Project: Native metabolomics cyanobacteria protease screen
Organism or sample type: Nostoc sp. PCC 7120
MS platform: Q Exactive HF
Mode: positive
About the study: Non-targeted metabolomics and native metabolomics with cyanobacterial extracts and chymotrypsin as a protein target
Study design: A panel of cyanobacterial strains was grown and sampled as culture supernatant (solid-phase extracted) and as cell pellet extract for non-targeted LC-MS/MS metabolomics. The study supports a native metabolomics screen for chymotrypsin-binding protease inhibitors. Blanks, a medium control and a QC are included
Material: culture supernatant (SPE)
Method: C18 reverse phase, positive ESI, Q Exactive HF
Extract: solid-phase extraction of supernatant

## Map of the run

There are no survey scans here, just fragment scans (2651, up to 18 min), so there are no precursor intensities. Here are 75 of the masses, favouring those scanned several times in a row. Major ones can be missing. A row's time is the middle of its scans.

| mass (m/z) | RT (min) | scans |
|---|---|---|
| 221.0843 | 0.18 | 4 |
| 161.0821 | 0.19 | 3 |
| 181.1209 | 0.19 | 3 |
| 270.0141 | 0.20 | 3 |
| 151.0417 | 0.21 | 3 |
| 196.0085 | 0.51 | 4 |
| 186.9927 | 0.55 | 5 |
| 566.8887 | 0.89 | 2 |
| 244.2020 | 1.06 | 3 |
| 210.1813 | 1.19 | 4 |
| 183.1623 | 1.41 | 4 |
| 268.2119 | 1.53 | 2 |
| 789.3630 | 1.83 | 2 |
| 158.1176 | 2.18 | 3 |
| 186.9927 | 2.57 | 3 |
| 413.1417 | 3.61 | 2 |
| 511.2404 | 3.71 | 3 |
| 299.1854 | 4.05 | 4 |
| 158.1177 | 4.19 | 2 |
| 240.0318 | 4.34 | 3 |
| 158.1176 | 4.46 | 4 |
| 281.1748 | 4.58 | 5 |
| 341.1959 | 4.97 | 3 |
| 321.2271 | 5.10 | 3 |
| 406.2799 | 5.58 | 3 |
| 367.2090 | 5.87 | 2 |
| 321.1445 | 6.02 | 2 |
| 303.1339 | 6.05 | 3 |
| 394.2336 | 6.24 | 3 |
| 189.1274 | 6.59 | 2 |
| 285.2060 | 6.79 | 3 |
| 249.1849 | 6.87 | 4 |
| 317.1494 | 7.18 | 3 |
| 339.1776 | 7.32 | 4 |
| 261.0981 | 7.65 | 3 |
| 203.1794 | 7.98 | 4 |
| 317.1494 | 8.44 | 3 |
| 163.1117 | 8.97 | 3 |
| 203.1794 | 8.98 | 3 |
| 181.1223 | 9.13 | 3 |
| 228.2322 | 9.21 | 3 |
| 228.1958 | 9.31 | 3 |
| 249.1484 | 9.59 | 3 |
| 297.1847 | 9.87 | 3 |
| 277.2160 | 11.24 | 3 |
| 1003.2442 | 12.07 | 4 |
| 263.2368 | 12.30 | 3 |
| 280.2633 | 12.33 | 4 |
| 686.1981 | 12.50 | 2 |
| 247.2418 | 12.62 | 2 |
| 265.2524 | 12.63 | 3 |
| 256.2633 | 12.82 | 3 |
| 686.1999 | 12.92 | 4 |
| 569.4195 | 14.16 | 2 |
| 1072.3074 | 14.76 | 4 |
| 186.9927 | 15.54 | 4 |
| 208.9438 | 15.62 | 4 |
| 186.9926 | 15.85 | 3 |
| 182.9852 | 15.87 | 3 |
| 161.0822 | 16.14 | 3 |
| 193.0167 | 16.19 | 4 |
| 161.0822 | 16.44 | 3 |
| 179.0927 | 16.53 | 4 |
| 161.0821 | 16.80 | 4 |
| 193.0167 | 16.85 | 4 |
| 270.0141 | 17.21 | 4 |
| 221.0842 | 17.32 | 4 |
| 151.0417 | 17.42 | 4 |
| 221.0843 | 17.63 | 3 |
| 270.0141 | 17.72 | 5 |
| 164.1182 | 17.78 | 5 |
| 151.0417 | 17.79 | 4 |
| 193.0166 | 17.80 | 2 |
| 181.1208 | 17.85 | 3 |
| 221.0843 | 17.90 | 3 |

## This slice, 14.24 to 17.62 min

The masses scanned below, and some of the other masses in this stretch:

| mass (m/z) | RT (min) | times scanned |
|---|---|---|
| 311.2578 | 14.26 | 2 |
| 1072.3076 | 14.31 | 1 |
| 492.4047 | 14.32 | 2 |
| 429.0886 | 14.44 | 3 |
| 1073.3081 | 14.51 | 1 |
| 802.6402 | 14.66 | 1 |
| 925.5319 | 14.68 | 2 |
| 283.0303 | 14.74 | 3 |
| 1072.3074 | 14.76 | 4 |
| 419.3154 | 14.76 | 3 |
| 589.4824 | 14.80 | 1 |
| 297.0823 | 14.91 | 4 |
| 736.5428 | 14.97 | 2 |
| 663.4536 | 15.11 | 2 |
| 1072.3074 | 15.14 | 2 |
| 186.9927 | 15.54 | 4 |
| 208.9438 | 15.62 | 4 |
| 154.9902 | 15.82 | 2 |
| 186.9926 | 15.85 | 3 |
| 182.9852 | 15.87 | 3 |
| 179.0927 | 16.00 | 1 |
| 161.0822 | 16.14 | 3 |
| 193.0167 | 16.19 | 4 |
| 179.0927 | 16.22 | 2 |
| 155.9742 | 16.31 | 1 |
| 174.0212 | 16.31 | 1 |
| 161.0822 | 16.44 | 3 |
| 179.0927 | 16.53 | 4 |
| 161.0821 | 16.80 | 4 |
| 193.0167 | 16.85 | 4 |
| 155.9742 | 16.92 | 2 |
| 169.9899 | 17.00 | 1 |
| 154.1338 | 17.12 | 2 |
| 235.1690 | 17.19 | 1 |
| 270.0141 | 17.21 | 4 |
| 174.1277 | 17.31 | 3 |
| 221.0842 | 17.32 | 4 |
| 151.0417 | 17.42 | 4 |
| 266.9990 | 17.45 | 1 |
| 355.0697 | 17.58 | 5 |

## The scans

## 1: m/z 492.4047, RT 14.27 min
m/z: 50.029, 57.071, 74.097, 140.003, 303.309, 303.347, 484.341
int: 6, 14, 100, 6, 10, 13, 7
Best ion formula, uncertain: C30H54NO4+. A better scan would help confirm this.
Fragment ions:
- 57.071 C4H9+

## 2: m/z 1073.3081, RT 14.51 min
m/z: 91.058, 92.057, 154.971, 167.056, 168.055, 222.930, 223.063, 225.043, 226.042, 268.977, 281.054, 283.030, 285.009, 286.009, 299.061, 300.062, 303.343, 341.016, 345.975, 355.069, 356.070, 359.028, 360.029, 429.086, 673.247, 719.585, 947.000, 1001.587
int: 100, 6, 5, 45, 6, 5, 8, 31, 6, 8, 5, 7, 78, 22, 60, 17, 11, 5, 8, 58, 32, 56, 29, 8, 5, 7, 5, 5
Reads as siloxane background ion.

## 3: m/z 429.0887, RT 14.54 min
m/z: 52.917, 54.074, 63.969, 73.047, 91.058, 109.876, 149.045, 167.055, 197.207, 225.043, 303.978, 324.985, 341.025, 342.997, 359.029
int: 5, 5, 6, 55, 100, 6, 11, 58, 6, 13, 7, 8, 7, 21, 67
Reads as siloxane background ion.

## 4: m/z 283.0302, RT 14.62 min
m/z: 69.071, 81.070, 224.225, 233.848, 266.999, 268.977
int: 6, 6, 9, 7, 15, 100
Reads as inorganic or metal-containing ion. A better scan would help confirm this.

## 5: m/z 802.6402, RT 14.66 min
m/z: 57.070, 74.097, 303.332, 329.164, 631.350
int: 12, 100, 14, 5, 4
Fragments with one fitting formula: 74.097 C4H12N+, 57.070 C4H9+. No confident formula. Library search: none.

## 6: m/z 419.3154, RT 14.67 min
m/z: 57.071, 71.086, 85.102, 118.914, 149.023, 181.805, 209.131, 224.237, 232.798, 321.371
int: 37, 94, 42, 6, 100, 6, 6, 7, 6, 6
Ranked ion formulas (unconfirmed): C26H43O4+, score 0.86. If right, neutral C26H42O4, [M+H]+. Assuming C26H43O4+: assigned ions: 149.023 C8H5O3+, 85.102 C6H13+, 71.086 C5H11+, 57.071 C4H9+. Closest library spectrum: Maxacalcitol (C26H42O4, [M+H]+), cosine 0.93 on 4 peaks; too weak to name it.

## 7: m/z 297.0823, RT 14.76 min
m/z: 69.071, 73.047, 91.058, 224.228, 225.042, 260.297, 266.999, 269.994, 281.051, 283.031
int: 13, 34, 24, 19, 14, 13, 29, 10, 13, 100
Likely iron adduct ion: FeC10H25O4S+.

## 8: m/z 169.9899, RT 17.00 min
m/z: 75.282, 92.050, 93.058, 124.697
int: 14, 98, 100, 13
Reads as inorganic or metal-containing ion. A better scan would help confirm this.

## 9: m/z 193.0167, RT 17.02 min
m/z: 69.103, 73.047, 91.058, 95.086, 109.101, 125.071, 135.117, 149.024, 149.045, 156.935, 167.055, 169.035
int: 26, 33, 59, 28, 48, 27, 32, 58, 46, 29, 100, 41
Reads as siloxane background ion.

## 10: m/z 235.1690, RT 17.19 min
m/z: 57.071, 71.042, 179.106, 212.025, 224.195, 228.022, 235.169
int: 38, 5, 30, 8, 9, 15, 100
Tentatively 3,5-Ditert-butyl-4-hydroxybenzaldehyde, CC(C)(C)c1cc(C=O)cc(C(C)(C)C)c1O or a related isomer (C15H22O2, [M+H]+).
Fragment ions:
- 235.169 precursor
- 179.106 C11H15O2+
- 57.071 C4H9+
Structure candidates for C15H22O2 [M+H]+, most likely first:
- 3,5-Ditert-butyl-4-hydroxybenzaldehyde, CC(C)(C)c1cc(C=O)cc(C(C)(C)C)c1O, p=49%
- 3,5-Di-tert-butylsalicylaldehyde, CC(C)(C)c1cc(C=O)c(O)c(C(C)(C)C)c1, p=7%
- none of these, p=44%

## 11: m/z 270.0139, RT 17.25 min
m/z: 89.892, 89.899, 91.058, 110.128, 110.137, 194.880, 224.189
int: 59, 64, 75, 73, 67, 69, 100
Reads as siloxane background ion. A better scan would help confirm this.

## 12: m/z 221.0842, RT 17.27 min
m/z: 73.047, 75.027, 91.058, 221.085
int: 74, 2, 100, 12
Reads as metal adduct ion.

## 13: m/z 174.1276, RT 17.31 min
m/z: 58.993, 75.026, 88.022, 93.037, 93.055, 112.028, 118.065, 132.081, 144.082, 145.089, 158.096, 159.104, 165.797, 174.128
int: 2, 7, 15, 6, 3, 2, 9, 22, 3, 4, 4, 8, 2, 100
[M+H]+ of C12H15N, probably 2,2,4-Trimethyl-1,2-dihydroquinoline, CC1=CC(C)(C)Nc2ccccc21.
Fragment ions:
- 174.128 precursor
- 159.104 C11H13N+•
- 158.096 C11H12N+
- 145.089 C10H11N+•
- 144.082 C10H10N+
- 132.081 C9H10N+
- 118.065 C8H8N+
Structure candidates for C12H15N [M+H]+, most likely first:
- 2,2,4-Trimethyl-1,2-dihydroquinoline, CC1=CC(C)(C)Nc2ccccc21, p=80%
- none of these, p=20%

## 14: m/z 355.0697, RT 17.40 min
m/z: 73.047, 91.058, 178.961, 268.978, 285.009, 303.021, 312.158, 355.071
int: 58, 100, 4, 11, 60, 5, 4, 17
Reads as siloxane background ion.

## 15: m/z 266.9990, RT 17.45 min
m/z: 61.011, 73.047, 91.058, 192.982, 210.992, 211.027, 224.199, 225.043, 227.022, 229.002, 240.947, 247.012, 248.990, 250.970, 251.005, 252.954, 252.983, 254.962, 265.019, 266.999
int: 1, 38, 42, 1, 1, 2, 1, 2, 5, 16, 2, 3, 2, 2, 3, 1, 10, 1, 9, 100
Reads as metal adduct ion.

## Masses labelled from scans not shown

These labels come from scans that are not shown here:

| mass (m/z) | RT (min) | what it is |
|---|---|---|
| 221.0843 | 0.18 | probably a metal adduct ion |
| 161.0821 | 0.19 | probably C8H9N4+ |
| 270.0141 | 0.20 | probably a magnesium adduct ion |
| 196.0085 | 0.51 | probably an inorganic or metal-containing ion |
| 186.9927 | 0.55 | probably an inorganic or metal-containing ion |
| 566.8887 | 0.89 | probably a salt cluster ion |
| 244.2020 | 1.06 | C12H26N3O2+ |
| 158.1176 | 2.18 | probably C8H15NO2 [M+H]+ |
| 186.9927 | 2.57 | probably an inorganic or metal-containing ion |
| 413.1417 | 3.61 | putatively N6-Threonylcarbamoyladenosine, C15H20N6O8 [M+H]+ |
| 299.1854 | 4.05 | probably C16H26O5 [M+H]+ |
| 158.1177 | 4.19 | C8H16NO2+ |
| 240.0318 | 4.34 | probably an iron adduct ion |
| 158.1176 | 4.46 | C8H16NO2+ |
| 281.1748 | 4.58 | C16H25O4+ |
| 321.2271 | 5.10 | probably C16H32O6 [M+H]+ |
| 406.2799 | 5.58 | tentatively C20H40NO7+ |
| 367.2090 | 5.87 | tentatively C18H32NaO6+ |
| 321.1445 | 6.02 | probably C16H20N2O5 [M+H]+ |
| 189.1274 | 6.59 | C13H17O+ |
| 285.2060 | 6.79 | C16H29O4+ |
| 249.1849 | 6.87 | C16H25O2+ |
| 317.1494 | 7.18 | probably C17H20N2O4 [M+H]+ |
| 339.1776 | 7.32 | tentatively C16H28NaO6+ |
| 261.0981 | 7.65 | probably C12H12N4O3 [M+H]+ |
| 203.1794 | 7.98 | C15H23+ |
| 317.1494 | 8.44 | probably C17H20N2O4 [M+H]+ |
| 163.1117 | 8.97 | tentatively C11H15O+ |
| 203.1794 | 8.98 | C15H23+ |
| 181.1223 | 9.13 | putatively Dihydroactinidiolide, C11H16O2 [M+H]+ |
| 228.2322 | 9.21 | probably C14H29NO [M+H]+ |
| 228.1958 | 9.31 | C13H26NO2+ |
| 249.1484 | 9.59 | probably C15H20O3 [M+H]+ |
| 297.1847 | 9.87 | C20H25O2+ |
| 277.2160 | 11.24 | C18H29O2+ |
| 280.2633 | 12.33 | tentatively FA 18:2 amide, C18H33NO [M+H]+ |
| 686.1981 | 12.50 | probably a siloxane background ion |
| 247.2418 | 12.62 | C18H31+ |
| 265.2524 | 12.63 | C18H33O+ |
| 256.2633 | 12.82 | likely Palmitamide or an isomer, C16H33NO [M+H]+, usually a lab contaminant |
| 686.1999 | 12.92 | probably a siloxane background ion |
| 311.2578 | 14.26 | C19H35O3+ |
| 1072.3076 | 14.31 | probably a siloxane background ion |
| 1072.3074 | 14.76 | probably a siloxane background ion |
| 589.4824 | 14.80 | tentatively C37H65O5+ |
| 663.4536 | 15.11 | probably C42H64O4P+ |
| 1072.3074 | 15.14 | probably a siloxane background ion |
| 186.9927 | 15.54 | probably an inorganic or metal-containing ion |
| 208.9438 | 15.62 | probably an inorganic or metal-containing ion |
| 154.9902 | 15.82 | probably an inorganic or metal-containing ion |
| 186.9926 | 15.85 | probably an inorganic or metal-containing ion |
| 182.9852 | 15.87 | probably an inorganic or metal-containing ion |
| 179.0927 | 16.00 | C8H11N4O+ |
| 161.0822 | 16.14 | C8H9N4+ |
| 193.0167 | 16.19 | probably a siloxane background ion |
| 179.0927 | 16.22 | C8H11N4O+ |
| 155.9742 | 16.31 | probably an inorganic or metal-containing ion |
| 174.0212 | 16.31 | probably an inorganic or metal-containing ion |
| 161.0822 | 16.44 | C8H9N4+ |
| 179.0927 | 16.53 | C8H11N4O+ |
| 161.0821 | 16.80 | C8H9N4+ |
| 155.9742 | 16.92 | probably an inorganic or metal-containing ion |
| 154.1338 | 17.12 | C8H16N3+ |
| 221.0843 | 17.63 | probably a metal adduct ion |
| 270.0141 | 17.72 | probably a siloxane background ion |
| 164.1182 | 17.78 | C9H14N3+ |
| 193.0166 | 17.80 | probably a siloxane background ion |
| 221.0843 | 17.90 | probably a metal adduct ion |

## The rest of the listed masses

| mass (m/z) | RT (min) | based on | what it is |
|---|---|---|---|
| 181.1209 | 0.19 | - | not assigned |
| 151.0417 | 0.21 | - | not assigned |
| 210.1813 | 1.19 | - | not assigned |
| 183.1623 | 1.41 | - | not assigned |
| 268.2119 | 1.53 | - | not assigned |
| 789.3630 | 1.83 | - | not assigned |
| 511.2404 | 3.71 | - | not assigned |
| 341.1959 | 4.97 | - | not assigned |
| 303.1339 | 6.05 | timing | probably [M+H-H2O]+ of the molecule that gives 321.1445 (C16H20N2O5) |
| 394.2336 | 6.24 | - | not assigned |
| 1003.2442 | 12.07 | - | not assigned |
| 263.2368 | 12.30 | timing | probably [M+H-NH3]+ of the molecule that gives 280.2633 (tentatively FA 18:2 amide) |
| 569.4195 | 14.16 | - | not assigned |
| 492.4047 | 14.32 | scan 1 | tentatively C30H54NO4+ |
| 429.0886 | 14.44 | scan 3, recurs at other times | probably a siloxane background ion (perhaps background, or a peak's tail) |
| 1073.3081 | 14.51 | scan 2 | probably a siloxane background ion |
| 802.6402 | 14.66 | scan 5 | not assigned |
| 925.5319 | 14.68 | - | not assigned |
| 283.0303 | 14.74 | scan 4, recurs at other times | probably an inorganic or metal-containing ion (perhaps background, or a peak's tail) |
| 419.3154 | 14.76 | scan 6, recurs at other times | not assigned (perhaps background, or a peak's tail) |
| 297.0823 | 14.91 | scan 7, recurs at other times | probably an iron adduct ion (perhaps background, or a peak's tail) |
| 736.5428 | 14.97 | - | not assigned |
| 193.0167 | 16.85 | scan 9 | probably a siloxane background ion |
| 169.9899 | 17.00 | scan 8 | probably an inorganic or metal-containing ion |
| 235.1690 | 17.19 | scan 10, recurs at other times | tentatively 3,5-Ditert-butyl-4-hydroxybenzaldehyde or an isomer, C15H22O2 [M+H]+, usually a lab contaminant (perhaps background, or a peak's tail) |
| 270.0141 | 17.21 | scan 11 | probably a siloxane background ion |
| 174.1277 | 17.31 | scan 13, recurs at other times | likely 2,2,4-Trimethyl-1,2-dihydroquinoline, C12H15N [M+H]+, usually a lab contaminant (perhaps background, or a peak's tail) |
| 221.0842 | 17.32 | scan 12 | probably a metal adduct ion |
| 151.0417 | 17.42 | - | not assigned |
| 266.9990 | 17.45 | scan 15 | probably a metal adduct ion |
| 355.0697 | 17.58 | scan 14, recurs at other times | probably a siloxane background ion (perhaps background, or a peak's tail) |
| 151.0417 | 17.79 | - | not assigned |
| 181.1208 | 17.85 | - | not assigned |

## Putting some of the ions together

- At 6.02 min, 2 masses probably come from one molecule, C16H20N2O5: 321.1445 [M+H]+ and 303.1339 [M+H-H2O]+.
- At 12.33 min, 2 masses probably come from one molecule, tentatively FA 18:2 amide (C18H33NO): 280.2633 [M+H]+ and 263.2368 [M+H-NH3]+.